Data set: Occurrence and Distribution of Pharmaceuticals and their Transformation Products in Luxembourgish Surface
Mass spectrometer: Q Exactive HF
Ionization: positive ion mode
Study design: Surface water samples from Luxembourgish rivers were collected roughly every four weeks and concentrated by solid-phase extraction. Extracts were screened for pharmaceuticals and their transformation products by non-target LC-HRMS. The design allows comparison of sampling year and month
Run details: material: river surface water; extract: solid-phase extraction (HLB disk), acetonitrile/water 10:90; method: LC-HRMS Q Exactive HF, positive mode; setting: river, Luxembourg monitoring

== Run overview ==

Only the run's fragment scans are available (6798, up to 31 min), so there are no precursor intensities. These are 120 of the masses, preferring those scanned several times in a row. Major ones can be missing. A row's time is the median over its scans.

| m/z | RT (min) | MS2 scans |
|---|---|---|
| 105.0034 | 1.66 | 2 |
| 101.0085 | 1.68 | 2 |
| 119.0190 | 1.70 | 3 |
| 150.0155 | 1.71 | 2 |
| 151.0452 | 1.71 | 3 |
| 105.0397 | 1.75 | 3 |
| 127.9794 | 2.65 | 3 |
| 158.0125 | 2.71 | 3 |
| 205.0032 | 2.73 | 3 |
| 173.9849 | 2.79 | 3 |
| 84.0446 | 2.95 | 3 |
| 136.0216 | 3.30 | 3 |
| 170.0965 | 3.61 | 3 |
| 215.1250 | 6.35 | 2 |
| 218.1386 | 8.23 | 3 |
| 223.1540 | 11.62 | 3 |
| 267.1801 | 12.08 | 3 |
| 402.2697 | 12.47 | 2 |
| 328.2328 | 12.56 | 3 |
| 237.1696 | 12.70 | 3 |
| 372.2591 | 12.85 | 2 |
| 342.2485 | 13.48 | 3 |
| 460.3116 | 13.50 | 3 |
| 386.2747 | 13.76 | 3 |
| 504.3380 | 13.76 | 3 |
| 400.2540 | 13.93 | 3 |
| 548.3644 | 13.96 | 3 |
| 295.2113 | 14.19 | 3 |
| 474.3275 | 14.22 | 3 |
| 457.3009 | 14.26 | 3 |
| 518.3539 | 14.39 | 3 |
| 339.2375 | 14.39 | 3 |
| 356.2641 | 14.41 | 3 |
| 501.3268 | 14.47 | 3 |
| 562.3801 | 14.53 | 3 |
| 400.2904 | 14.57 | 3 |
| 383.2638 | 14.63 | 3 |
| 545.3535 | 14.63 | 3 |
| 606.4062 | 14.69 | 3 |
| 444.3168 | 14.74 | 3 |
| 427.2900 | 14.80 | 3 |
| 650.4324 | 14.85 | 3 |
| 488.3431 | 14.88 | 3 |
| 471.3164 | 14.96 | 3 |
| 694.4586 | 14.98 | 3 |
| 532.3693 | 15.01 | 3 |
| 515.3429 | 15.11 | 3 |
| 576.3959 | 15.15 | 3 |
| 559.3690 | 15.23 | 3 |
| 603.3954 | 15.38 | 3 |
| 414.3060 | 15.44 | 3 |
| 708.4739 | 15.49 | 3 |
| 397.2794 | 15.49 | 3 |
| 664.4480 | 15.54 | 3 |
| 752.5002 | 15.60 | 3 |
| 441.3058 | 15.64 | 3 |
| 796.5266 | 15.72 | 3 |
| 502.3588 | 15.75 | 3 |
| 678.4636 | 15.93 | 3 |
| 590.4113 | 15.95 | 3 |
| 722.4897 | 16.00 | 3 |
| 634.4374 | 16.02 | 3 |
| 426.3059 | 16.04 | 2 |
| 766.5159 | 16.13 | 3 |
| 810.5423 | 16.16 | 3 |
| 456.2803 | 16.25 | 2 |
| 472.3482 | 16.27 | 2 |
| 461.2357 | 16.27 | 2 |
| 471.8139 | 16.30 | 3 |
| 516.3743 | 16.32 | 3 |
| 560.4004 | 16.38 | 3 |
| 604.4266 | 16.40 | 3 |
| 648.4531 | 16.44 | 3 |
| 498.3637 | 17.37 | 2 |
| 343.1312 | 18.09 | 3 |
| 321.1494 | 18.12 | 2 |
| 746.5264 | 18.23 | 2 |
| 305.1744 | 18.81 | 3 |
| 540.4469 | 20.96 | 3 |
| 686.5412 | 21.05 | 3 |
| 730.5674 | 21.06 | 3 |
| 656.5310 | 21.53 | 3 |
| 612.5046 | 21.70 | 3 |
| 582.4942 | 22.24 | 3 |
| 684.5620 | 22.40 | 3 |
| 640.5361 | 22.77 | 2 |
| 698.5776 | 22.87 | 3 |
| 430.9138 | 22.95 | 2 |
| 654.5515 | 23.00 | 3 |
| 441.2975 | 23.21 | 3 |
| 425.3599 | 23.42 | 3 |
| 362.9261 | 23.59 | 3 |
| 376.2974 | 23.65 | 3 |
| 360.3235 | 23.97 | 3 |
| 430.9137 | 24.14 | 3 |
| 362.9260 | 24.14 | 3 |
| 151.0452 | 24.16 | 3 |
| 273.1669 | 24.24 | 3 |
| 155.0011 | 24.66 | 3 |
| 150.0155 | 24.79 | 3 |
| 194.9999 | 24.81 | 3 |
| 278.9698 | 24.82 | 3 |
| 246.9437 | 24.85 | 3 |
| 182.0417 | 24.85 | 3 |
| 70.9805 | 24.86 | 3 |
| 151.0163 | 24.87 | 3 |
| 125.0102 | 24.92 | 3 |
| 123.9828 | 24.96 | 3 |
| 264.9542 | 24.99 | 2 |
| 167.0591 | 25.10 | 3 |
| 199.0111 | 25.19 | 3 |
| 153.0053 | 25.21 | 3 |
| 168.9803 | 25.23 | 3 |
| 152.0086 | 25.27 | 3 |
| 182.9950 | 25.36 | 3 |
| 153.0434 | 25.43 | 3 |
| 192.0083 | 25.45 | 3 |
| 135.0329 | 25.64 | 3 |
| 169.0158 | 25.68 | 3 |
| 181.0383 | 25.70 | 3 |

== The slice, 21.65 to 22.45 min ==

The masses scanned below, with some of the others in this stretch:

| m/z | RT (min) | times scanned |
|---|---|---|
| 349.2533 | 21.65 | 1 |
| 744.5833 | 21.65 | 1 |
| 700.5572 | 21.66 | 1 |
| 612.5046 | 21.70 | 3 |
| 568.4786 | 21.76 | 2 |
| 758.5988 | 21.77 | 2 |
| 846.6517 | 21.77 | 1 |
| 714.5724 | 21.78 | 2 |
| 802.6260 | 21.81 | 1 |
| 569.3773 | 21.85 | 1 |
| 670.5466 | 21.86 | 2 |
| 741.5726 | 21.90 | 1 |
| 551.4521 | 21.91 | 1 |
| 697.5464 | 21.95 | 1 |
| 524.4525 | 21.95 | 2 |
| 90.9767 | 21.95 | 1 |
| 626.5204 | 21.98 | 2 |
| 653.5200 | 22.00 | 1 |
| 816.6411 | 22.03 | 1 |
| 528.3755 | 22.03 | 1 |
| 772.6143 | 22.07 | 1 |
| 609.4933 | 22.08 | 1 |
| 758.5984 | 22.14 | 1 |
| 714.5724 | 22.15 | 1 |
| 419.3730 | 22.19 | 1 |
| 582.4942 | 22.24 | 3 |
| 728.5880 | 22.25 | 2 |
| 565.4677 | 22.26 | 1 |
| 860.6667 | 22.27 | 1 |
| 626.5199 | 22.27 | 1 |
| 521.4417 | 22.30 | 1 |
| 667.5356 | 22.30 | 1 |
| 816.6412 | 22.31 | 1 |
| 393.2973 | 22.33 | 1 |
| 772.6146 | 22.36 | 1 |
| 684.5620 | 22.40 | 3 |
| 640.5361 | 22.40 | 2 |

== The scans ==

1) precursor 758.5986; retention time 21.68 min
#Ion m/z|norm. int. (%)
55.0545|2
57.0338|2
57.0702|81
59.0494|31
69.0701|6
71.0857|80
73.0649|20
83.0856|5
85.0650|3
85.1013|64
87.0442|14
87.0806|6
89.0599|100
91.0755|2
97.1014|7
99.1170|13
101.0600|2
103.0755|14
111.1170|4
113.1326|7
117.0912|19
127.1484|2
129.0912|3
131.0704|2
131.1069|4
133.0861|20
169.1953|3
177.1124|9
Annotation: C39H84NO12+; most likely C39H80O12 as [M+NH4]+. No structure assigned. (p = 0.90).
Annotated peaks:
  177.1124 = C8H17O4+
  133.0861 = C6H13O3+
  131.1069 = C7H15O2+
  117.0912 = C6H13O2+
  113.1326 = C8H17+
  111.1170 = C8H15+
  103.0755 = C5H11O2+
  99.1170 = C7H15+
  97.1014 = C7H13+
  89.0599 = C4H9O2+
  87.0806 = C5H11O+
  87.0442 = C4H7O2+
  85.1013 = C6H13+
  83.0856 = C6H11+
  73.0649 = C4H9O+
  71.0857 = C5H11+
  69.0701 = C5H9+
  59.0494 = C3H7O+
  57.0702 = C4H9+
Structure candidates for C39H80O12 [M+NH4]+, most likely first:
  CCCCCCCCCCCCOCC(C)OCC(C)OCC(C)OCC(C)OCC(C)OCCOCCOCCOCCOCCOCCO, p=0.49
  not listed, p=0.51

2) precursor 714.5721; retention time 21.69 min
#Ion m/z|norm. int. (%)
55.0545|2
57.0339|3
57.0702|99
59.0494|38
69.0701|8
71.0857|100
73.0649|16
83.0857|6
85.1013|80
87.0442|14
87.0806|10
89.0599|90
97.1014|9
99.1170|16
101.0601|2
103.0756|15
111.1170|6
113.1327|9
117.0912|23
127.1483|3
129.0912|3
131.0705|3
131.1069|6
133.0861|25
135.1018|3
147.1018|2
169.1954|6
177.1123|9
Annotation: C37H80NO11+; most likely C37H76O11 as [M+NH4]+. No structure assigned. (p = 0.95).
Annotated peaks:
  169.1954 = C12H25+
  131.1069 = C7H15O2+
  117.0912 = C6H13O2+
  113.1327 = C8H17+
  111.1170 = C8H15+
  103.0756 = C5H11O2+
  99.1170 = C7H15+
  97.1014 = C7H13+
  87.0806 = C5H11O+
  87.0442 = C4H7O2+
  85.1013 = C6H13+
  83.0857 = C6H11+
  73.0649 = C4H9O+
  71.0857 = C5H11+
  69.0701 = C5H9+
  59.0494 = C3H7O+
  57.0702 = C4H9+

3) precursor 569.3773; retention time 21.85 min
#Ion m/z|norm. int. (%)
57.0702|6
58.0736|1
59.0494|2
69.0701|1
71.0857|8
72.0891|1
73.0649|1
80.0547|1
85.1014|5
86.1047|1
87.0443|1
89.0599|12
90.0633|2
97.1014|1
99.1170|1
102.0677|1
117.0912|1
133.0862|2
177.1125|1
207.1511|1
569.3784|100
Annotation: Small ions: 133.0862 C6H13O3+, 117.0912 C6H13O2+, 99.1170 C7H15+, 97.1014 C7H13+, 89.0599 C4H9O2+, 87.0443 C4H7O2+, 85.1014 C6H13+, 73.0649 C4H9O+, 71.0857 C5H11+, 69.0701 C5H9+, 59.0494 C3H7O+, 57.0702 C4H9+. Commonly read as 133.0862 (polyethylene glycol unit), 89.0599 (polyethylene glycol unit), though other structures fit. Formula candidates: C30H53N2O8+, score 0.09. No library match.

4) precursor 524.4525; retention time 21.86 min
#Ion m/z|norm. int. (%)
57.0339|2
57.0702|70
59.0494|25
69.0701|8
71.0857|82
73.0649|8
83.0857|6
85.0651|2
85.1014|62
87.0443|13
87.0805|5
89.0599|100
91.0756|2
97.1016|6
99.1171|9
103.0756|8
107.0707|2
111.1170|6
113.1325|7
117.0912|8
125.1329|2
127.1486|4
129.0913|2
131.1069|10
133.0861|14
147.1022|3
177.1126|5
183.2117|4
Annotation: C28H62NO7+; most likely C28H58O7 as [M+NH4]+. No structure assigned. (p = 0.93). Class: Organooxygen compounds.
Annotated peaks:
  131.1069 = C7H15O2+
  117.0912 = C6H13O2+
  113.1325 = C8H17+
  111.1170 = C8H15+
  103.0756 = C5H11O2+
  99.1171 = C7H15+
  97.1016 = C7H13+
  87.0805 = C5H11O+
  87.0443 = C4H7O2+
  85.1014 = C6H13+
  83.0857 = C6H11+
  73.0649 = C4H9O+
  71.0857 = C5H11+
  69.0701 = C5H9+
  59.0494 = C3H7O+
  57.0702 = C4H9+
Structure candidates for C28H58O7 [M+NH4]+, most likely first:
  CCCCCCCCCCCCCOCC(C)OCC(C)OCC(C)OCCOCCOCCO, p=0.21
  not listed, p=0.79

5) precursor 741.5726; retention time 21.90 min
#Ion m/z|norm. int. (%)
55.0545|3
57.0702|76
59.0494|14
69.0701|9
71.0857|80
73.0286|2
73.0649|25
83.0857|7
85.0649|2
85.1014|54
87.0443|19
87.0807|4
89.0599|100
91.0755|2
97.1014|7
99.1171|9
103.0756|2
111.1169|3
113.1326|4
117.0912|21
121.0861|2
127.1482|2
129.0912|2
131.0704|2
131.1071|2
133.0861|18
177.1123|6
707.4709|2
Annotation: Best ion formula, uncertain: C39H81O12+. Another ion of the same compound would help confirm this. (p = 0.77).
Annotated peaks:
  177.1123 = C8H17O4+
  133.0861 = C6H13O3+
  117.0912 = C6H13O2+
  113.1326 = C8H17+
  99.1171 = C7H15+
  97.1014 = C7H13+
  89.0599 = C4H9O2+
  87.0807 = C5H11O+
  87.0443 = C4H7O2+
  85.1014 = C6H13+
  83.0857 = C6H11+
  73.0649 = C4H9O+
  71.0857 = C5H11+
  69.0701 = C5H9+
  59.0494 = C3H7O+
  57.0702 = C4H9+

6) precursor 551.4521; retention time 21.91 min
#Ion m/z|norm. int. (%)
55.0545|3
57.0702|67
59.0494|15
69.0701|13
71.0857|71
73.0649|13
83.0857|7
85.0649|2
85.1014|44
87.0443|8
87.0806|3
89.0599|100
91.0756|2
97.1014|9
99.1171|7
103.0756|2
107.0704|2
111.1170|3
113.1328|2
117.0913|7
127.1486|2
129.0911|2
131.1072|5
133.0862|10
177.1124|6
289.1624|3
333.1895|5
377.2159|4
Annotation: C30H63O8+; most likely C30H62O8 as [M+H]+. No structure assigned. (p = 0.96).
Annotated peaks:
  131.1072 = C7H15O2+
  117.0913 = C6H13O2+
  99.1171 = C7H15+
  97.1014 = C7H13+
  87.0443 = C4H7O2+
  85.1014 = C6H13+
  83.0857 = C6H11+
  73.0649 = C4H9O+
  71.0857 = C5H11+
  69.0701 = C5H9+
  59.0494 = C3H7O+
  57.0702 = C4H9+

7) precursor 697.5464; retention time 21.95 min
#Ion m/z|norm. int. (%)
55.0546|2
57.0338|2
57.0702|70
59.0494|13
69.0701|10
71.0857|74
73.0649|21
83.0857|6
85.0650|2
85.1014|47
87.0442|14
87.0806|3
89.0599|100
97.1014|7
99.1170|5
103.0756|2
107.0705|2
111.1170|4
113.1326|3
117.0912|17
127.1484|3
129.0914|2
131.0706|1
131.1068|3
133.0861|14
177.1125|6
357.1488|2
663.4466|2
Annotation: Best ion formula, uncertain: C37H77O11+. Another ion of the same compound would help confirm this. (p = 0.86).
Annotated peaks:
  117.0912 = C6H13O2+
  99.1170 = C7H15+
  97.1014 = C7H13+
  87.0442 = C4H7O2+
  85.1014 = C6H13+
  83.0857 = C6H11+
  73.0649 = C4H9O+
  71.0857 = C5H11+
  69.0701 = C5H9+
  59.0494 = C3H7O+
  57.0702 = C4H9+

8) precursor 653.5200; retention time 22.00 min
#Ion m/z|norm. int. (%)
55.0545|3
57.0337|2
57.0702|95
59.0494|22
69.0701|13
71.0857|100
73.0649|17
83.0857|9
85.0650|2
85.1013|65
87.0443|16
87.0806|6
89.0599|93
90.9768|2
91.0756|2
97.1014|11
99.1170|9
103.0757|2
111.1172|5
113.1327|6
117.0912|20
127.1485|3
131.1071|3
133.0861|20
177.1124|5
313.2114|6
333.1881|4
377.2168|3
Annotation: The ion is C35H73O10+. (p = 0.97).
Annotated peaks:
  117.0912 = C6H13O2+
  113.1327 = C8H17+
  111.1172 = C8H15+
  99.1170 = C7H15+
  97.1014 = C7H13+
  87.0806 = C5H11O+
  87.0443 = C4H7O2+
  85.1013 = C6H13+
  83.0857 = C6H11+
  73.0649 = C4H9O+
  71.0857 = C5H11+
  69.0701 = C5H9+
  59.0494 = C3H7O+
  57.0702 = C4H9+

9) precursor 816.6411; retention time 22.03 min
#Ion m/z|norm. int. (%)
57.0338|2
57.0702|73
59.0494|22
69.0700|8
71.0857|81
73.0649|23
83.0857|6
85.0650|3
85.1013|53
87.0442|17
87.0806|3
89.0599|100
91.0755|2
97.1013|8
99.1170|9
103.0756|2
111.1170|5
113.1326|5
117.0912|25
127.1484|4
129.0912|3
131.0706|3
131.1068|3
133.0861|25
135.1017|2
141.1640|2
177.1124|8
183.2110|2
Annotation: C42H90NO13+; most likely C42H86O13 as [M+NH4]+. No structure assigned. (p = 0.97).
Annotated peaks:
  177.1124 = C8H17O4+
  133.0861 = C6H13O3+
  117.0912 = C6H13O2+
  113.1326 = C8H17+
  111.1170 = C8H15+
  99.1170 = C7H15+
  97.1013 = C7H13+
  89.0599 = C4H9O2+
  87.0442 = C4H7O2+
  85.1013 = C6H13+
  83.0857 = C6H11+
  73.0649 = C4H9O+
  71.0857 = C5H11+
  69.0700 = C5H9+
  59.0494 = C3H7O+
  57.0702 = C4H9+
Structure candidates for C42H86O13 [M+NH4]+, most likely first:
  CCCCCCCCCCCCCCCCCCOCCOCCOCCOCCOCCOCCOCCOCCOCCOCCOCCOCCO, p=0.49
  not listed, p=0.51

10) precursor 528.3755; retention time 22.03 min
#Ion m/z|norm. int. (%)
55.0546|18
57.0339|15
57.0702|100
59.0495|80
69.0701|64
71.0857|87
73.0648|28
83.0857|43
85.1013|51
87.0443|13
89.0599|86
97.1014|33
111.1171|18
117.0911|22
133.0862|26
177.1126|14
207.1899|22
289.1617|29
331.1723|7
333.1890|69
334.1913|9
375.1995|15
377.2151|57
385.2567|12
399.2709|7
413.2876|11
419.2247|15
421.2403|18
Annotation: Small ions: 133.0862 C6H13O3+, 111.1171 C8H15+, 97.1014 C7H13+, 89.0599 C4H9O2+, 87.0443 C4H7O2+, 85.1013 C6H13+, 83.0857 C6H11+, 71.0857 C5H11+, 69.0701 C5H9+, 59.0495 C3H7O+, 57.0702 C4H9+, 57.0339 C3H5O+, 55.0546 C4H7+. Commonly read as 133.0862 (polyethylene glycol unit), 89.0599 (polyethylene glycol unit), though other structures fit. Formula: undetermined. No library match.

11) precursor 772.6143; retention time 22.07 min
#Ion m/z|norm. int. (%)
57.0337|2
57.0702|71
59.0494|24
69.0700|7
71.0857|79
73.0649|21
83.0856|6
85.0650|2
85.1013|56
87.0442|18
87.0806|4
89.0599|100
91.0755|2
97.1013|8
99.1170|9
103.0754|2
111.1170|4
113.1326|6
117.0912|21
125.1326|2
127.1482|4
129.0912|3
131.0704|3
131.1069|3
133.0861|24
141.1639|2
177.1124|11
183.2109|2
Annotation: C40H86NO12+; most likely C40H82O12 as [M+NH4]+. No structure assigned. (p = 0.94). Class: Organooxygen compounds.
Annotated peaks:
  177.1124 = C8H17O4+
  133.0861 = C6H13O3+
  127.1482 = C9H19+
  117.0912 = C6H13O2+
  113.1326 = C8H17+
  111.1170 = C8H15+
  99.1170 = C7H15+
  97.1013 = C7H13+
  89.0599 = C4H9O2+
  87.0806 = C5H11O+
  87.0442 = C4H7O2+
  85.1013 = C6H13+
  83.0856 = C6H11+
  73.0649 = C4H9O+
  71.0857 = C5H11+
  69.0700 = C5H9+
  59.0494 = C3H7O+
  57.0702 = C4H9+
Structure candidates for C40H82O12 [M+NH4]+, most likely first:
  CCCCCCCCCCCCCCCCCCOCCOCCOCCOCCOCCOCCOCCOCCOCCOCCOCCO, p=0.57
  not listed, p=0.43

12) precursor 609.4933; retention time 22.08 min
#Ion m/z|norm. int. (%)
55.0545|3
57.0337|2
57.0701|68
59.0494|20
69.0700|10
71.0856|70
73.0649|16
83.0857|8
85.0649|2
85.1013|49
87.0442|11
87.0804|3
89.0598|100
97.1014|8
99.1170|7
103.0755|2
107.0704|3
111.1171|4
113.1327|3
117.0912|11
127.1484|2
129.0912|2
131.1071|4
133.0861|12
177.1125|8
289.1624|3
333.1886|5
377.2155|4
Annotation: [M+H]+ of C33H68O9; a weak lead is CCCCCCCCCCCCOCC(C)OCC(C)OCC(C)OCC(C)OCC(C)OCCOCCOCCO or something close to it. (p = 0.52).
Annotated peaks:
  131.1071 = C7H15O2+
  117.0912 = C6H13O2+
  111.1171 = C8H15+
  99.1170 = C7H15+
  97.1014 = C7H13+
  87.0442 = C4H7O2+
  85.1013 = C6H13+
  83.0857 = C6H11+
  73.0649 = C4H9O+
  71.0856 = C5H11+
  69.0700 = C5H9+
  59.0494 = C3H7O+
  57.0701 = C4H9+
Structure candidates for C33H68O9 [M+H]+, most likely first:
  CCCCCCCCCCCCOCC(C)OCC(C)OCC(C)OCC(C)OCC(C)OCCOCCOCCO, p=0.36
  not listed, p=0.64

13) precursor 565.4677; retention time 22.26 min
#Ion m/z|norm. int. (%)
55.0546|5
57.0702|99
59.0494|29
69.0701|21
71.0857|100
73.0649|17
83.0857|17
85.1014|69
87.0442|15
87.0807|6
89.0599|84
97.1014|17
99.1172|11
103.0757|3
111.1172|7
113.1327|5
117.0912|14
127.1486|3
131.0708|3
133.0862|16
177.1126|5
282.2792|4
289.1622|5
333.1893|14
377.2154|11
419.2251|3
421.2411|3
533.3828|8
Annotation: C31H65O8+; most likely C31H64O8 as [M+H]+. No structure assigned. (p = 0.94). Class: Organooxygen compounds.
Annotated peaks:
  117.0912 = C6H13O2+
  113.1327 = C8H17+
  111.1172 = C8H15+
  99.1172 = C7H15+
  97.1014 = C7H13+
  87.0807 = C5H11O+
  87.0442 = C4H7O2+
  85.1014 = C6H13+
  83.0857 = C6H11+
  73.0649 = C4H9O+
  71.0857 = C5H11+
  69.0701 = C5H9+
  59.0494 = C3H7O+
  57.0702 = C4H9+
  55.0546 = C4H7+
Structure candidates for C31H64O8 [M+H]+, most likely first:
  CCCCCCCCCCCCCOCC(C)OCC(C)OCC(C)OCC(C)OCCOCCOCCO, p=0.22
  CCCCCCCCCCCCOCC(C)OCC(C)OCC(C)OCC(C)OCC(C)OCCOCCO, p=0.09
  CCCCCCCCCCCCCCOCC(C)OCC(C)OCC(C)OCCOCCOCCOCCO, p=0.04
  CCCCCCCCCCCCCCCOCC(C)OCC(C)OCCOCCOCCOCCOCCO, p=0.03
  not listed, p=0.62

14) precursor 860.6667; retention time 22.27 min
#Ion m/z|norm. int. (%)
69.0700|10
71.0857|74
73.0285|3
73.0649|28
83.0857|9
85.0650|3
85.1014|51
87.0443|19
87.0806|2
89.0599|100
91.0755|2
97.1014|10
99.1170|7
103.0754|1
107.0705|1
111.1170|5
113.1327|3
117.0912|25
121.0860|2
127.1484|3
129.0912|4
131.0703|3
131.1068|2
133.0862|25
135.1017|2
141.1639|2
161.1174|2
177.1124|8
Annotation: [M+NH4]+ of C44H90O14; a weak lead is CCCCCCCCCCCCCCCCCCOCCOCCOCCOCCOCCOCCOCCOCCOCCOCCOCCOCCOCCO or something close to it. (p = 0.52).
Annotated peaks:
  177.1124 = C8H17O4+
  133.0862 = C6H13O3+
  129.0912 = C7H13O2+
  117.0912 = C6H13O2+
  111.1170 = C8H15+
  99.1170 = C7H15+
  97.1014 = C7H13+
  89.0599 = C4H9O2+
  87.0443 = C4H7O2+
  85.1014 = C6H13+
  83.0857 = C6H11+
  73.0649 = C4H9O+
  71.0857 = C5H11+
  69.0700 = C5H9+
Structure candidates for C44H90O14 [M+NH4]+, most likely first:
  CCCCCCCCCCCCCCCCCCOCCOCCOCCOCCOCCOCCOCCOCCOCCOCCOCCOCCOCCO, p=0.50
  not listed, p=0.50

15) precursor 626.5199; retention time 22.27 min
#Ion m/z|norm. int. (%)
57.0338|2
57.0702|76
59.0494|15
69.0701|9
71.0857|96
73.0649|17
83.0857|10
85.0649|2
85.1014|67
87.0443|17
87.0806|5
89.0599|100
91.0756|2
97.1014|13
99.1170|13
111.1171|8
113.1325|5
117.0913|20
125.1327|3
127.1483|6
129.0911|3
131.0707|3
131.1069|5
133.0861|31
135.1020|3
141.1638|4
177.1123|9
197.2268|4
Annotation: [M+NH4]+ of C33H68O9; a weak lead is CCCCCCCCCCCCCCOCC(C)OCC(C)OCC(C)OCCOCCOCCOCCOCCO or something close to it. (p = 0.51). Class: Organooxygen compounds.
Annotated peaks:
  197.2268 = C14H29+
  131.1069 = C7H15O2+
  127.1483 = C9H19+
  117.0913 = C6H13O2+
  113.1325 = C8H17+
  111.1171 = C8H15+
  99.1170 = C7H15+
  97.1014 = C7H13+
  87.0806 = C5H11O+
  87.0443 = C4H7O2+
  85.1014 = C6H13+
  83.0857 = C6H11+
  73.0649 = C4H9O+
  71.0857 = C5H11+
  69.0701 = C5H9+
  59.0494 = C3H7O+
  57.0702 = C4H9+

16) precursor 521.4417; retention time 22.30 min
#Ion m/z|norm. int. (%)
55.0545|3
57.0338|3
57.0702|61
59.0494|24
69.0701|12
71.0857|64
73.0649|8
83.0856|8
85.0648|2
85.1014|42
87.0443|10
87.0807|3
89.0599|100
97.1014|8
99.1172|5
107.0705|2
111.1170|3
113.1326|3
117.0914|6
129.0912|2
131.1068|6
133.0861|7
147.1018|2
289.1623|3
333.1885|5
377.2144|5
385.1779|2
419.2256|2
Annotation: C29H61O7+; most likely C29H60O7 as [M+H]+. No structure assigned. (p = 0.75).
Annotated peaks:
  131.1068 = C7H15O2+
  117.0914 = C6H13O2+
  99.1172 = C7H15+
  97.1014 = C7H13+
  87.0443 = C4H7O2+
  85.1014 = C6H13+
  83.0856 = C6H11+
  73.0649 = C4H9O+
  71.0857 = C5H11+
  69.0701 = C5H9+
  59.0494 = C3H7O+
  57.0702 = C4H9+
Structure candidates for C29H60O7 [M+H]+, most likely first:
  CCCCCCCCCCCCCOCC(C)OCC(C)OCC(C)OCC(C)OCCOCCO, p=0.09
  CCCCCCCCCCCCCCOCC(C)OCC(C)OCC(C)OCCOCCOCCO, p=0.06
  CCCCCCCCCCCCCCCOCC(C)OCC(C)OCCOCCOCCOCCO, p=0.05
  not listed, p=0.80

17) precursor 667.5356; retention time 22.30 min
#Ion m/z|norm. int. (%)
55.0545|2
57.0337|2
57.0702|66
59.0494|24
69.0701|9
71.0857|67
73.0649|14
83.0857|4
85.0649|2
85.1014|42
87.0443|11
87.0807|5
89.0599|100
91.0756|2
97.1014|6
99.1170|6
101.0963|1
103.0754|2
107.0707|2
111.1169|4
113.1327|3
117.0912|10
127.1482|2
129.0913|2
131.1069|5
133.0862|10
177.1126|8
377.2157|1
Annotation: [M+H]+ of C36H74O10; a weak lead is CCCCCCCCCCCCCCCCCCOCCOCCOCCOCCOCCOCCOCCOCCOCCO or something close to it. (p = 0.53).
Annotated peaks:
  131.1069 = C7H15O2+
  117.0912 = C6H13O2+
  99.1170 = C7H15+
  97.1014 = C7H13+
  87.0807 = C5H11O+
  87.0443 = C4H7O2+
  85.1014 = C6H13+
  83.0857 = C6H11+
  73.0649 = C4H9O+
  71.0857 = C5H11+
  69.0701 = C5H9+
  59.0494 = C3H7O+
  57.0702 = C4H9+

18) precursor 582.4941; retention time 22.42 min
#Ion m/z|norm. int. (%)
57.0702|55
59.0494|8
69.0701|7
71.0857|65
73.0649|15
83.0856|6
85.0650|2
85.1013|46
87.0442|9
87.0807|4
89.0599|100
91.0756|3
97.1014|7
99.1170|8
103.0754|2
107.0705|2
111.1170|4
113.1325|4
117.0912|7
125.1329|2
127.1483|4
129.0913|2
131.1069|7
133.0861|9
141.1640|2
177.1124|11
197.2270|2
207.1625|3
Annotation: Comes out with scan 13, and together they fit one molecule, C31H64O8, as [M+H]+ there and [M+NH4]+ here. So this ion is probably C31H68NO8+.
Annotated peaks:
  131.1069 = C7H15O2+
  117.0912 = C6H13O2+
  111.1170 = C8H15+
  99.1170 = C7H15+
  97.1014 = C7H13+
  87.0442 = C4H7O2+
  85.1013 = C6H13+
  83.0856 = C6H11+
  73.0649 = C4H9O+
  71.0857 = C5H11+
  69.0701 = C5H9+
  59.0494 = C3H7O+
  57.0702 = C4H9+
Structure candidates for C31H64O8 [M+NH4]+, most likely first:
  CCCCCCCCCCCCOCC(C)OCC(C)OCC(C)OCC(C)OCC(C)OCCOCCO, p=0.09
  CCCCCCCCCCCCCOCC(C)OCC(C)OCC(C)OCC(C)OCCOCCOCCO, p=0.04
  not listed, p=0.87

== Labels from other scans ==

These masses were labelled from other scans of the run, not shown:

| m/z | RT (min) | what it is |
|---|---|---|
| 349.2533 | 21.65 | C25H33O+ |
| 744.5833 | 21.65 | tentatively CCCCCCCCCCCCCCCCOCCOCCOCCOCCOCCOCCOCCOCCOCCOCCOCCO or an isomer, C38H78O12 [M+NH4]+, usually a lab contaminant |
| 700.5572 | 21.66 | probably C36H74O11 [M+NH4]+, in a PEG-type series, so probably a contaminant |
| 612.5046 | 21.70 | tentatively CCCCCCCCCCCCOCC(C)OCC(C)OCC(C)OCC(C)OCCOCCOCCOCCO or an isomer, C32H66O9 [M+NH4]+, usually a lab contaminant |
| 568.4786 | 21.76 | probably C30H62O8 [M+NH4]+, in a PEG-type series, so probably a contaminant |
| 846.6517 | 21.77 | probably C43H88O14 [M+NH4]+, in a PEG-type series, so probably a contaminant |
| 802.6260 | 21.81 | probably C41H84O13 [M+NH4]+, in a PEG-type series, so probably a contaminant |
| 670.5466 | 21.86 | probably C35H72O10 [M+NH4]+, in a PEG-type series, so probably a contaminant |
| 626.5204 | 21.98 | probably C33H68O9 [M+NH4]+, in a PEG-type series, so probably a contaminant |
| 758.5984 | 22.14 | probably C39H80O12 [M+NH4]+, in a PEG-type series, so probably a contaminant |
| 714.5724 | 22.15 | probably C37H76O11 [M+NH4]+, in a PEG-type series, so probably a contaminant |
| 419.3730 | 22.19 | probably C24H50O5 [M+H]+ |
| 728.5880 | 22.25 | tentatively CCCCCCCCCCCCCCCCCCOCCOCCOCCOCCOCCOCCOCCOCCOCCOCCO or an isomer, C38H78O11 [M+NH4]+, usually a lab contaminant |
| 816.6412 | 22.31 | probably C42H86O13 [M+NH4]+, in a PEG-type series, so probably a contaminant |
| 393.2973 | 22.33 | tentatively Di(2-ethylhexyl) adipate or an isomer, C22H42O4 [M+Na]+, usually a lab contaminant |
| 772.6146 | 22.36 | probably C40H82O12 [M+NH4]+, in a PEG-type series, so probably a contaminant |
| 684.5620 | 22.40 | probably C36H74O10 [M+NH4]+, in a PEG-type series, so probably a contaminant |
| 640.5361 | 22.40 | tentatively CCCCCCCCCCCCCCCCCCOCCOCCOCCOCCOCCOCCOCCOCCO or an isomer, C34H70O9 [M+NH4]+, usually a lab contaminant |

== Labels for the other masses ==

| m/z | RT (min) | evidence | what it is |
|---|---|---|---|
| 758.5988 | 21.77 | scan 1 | probably C39H80O12 [M+NH4]+, in a PEG-type series, so probably a contaminant |
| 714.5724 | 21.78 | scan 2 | probably C37H76O11 [M+NH4]+, in a PEG-type series, so probably a contaminant |
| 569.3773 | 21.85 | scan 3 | unlabelled |
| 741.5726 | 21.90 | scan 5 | tentatively C39H81O12+, in a PEG-type series, so probably a contaminant |
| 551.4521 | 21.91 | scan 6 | probably C30H62O8 [M+H]+ |
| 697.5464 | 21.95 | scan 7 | tentatively C37H77O11+, in a PEG-type series, so probably a contaminant |
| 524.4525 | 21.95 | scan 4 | probably C28H58O7 [M+NH4]+, in a PEG-type series, so probably a contaminant |
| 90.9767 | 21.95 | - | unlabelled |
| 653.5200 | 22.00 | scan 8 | C35H73O10+, in a PEG-type series, so probably a contaminant |
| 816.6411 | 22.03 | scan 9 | probably C42H86O13 [M+NH4]+, in a PEG-type series, so probably a contaminant |
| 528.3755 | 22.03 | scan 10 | unlabelled |
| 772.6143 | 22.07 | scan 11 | probably C40H82O12 [M+NH4]+, in a PEG-type series, so probably a contaminant |
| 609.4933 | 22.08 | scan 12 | tentatively CCCCCCCCCCCCOCC(C)OCC(C)OCC(C)OCC(C)OCC(C)OCCOCCOCCO or an isomer, C33H68O9 [M+H]+, usually a lab contaminant |
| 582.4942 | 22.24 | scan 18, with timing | probably [M+NH4]+ of the molecule that gives 565.4677 (C31H64O8), in a PEG-type series, so probably a contaminant |
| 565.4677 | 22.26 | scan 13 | probably C31H64O8 [M+H]+, in a PEG-type series, so probably a contaminant |
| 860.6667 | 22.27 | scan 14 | tentatively CCCCCCCCCCCCCCCCCCOCCOCCOCCOCCOCCOCCOCCOCCOCCOCCOCCOCCOCCO or an isomer, C44H90O14 [M+NH4]+, usually a lab contaminant |
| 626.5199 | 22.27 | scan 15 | tentatively CCCCCCCCCCCCCCOCC(C)OCC(C)OCC(C)OCCOCCOCCOCCOCCO or an isomer, C33H68O9 [M+NH4]+, usually a lab contaminant |
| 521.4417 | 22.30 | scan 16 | probably C29H60O7 [M+H]+, in a PEG-type series, so probably a contaminant |
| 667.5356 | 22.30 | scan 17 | tentatively CCCCCCCCCCCCCCCCCCOCCOCCOCCOCCOCCOCCOCCOCCOCCO or an isomer, C36H74O10 [M+H]+, usually a lab contaminant |

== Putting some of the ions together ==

- At 22.26 min, 2 masses probably come from one molecule, C31H64O8, in a PEG-type series, so probably a contaminant: 565.4677 [M+H]+ and 582.4942 [M+NH4]+.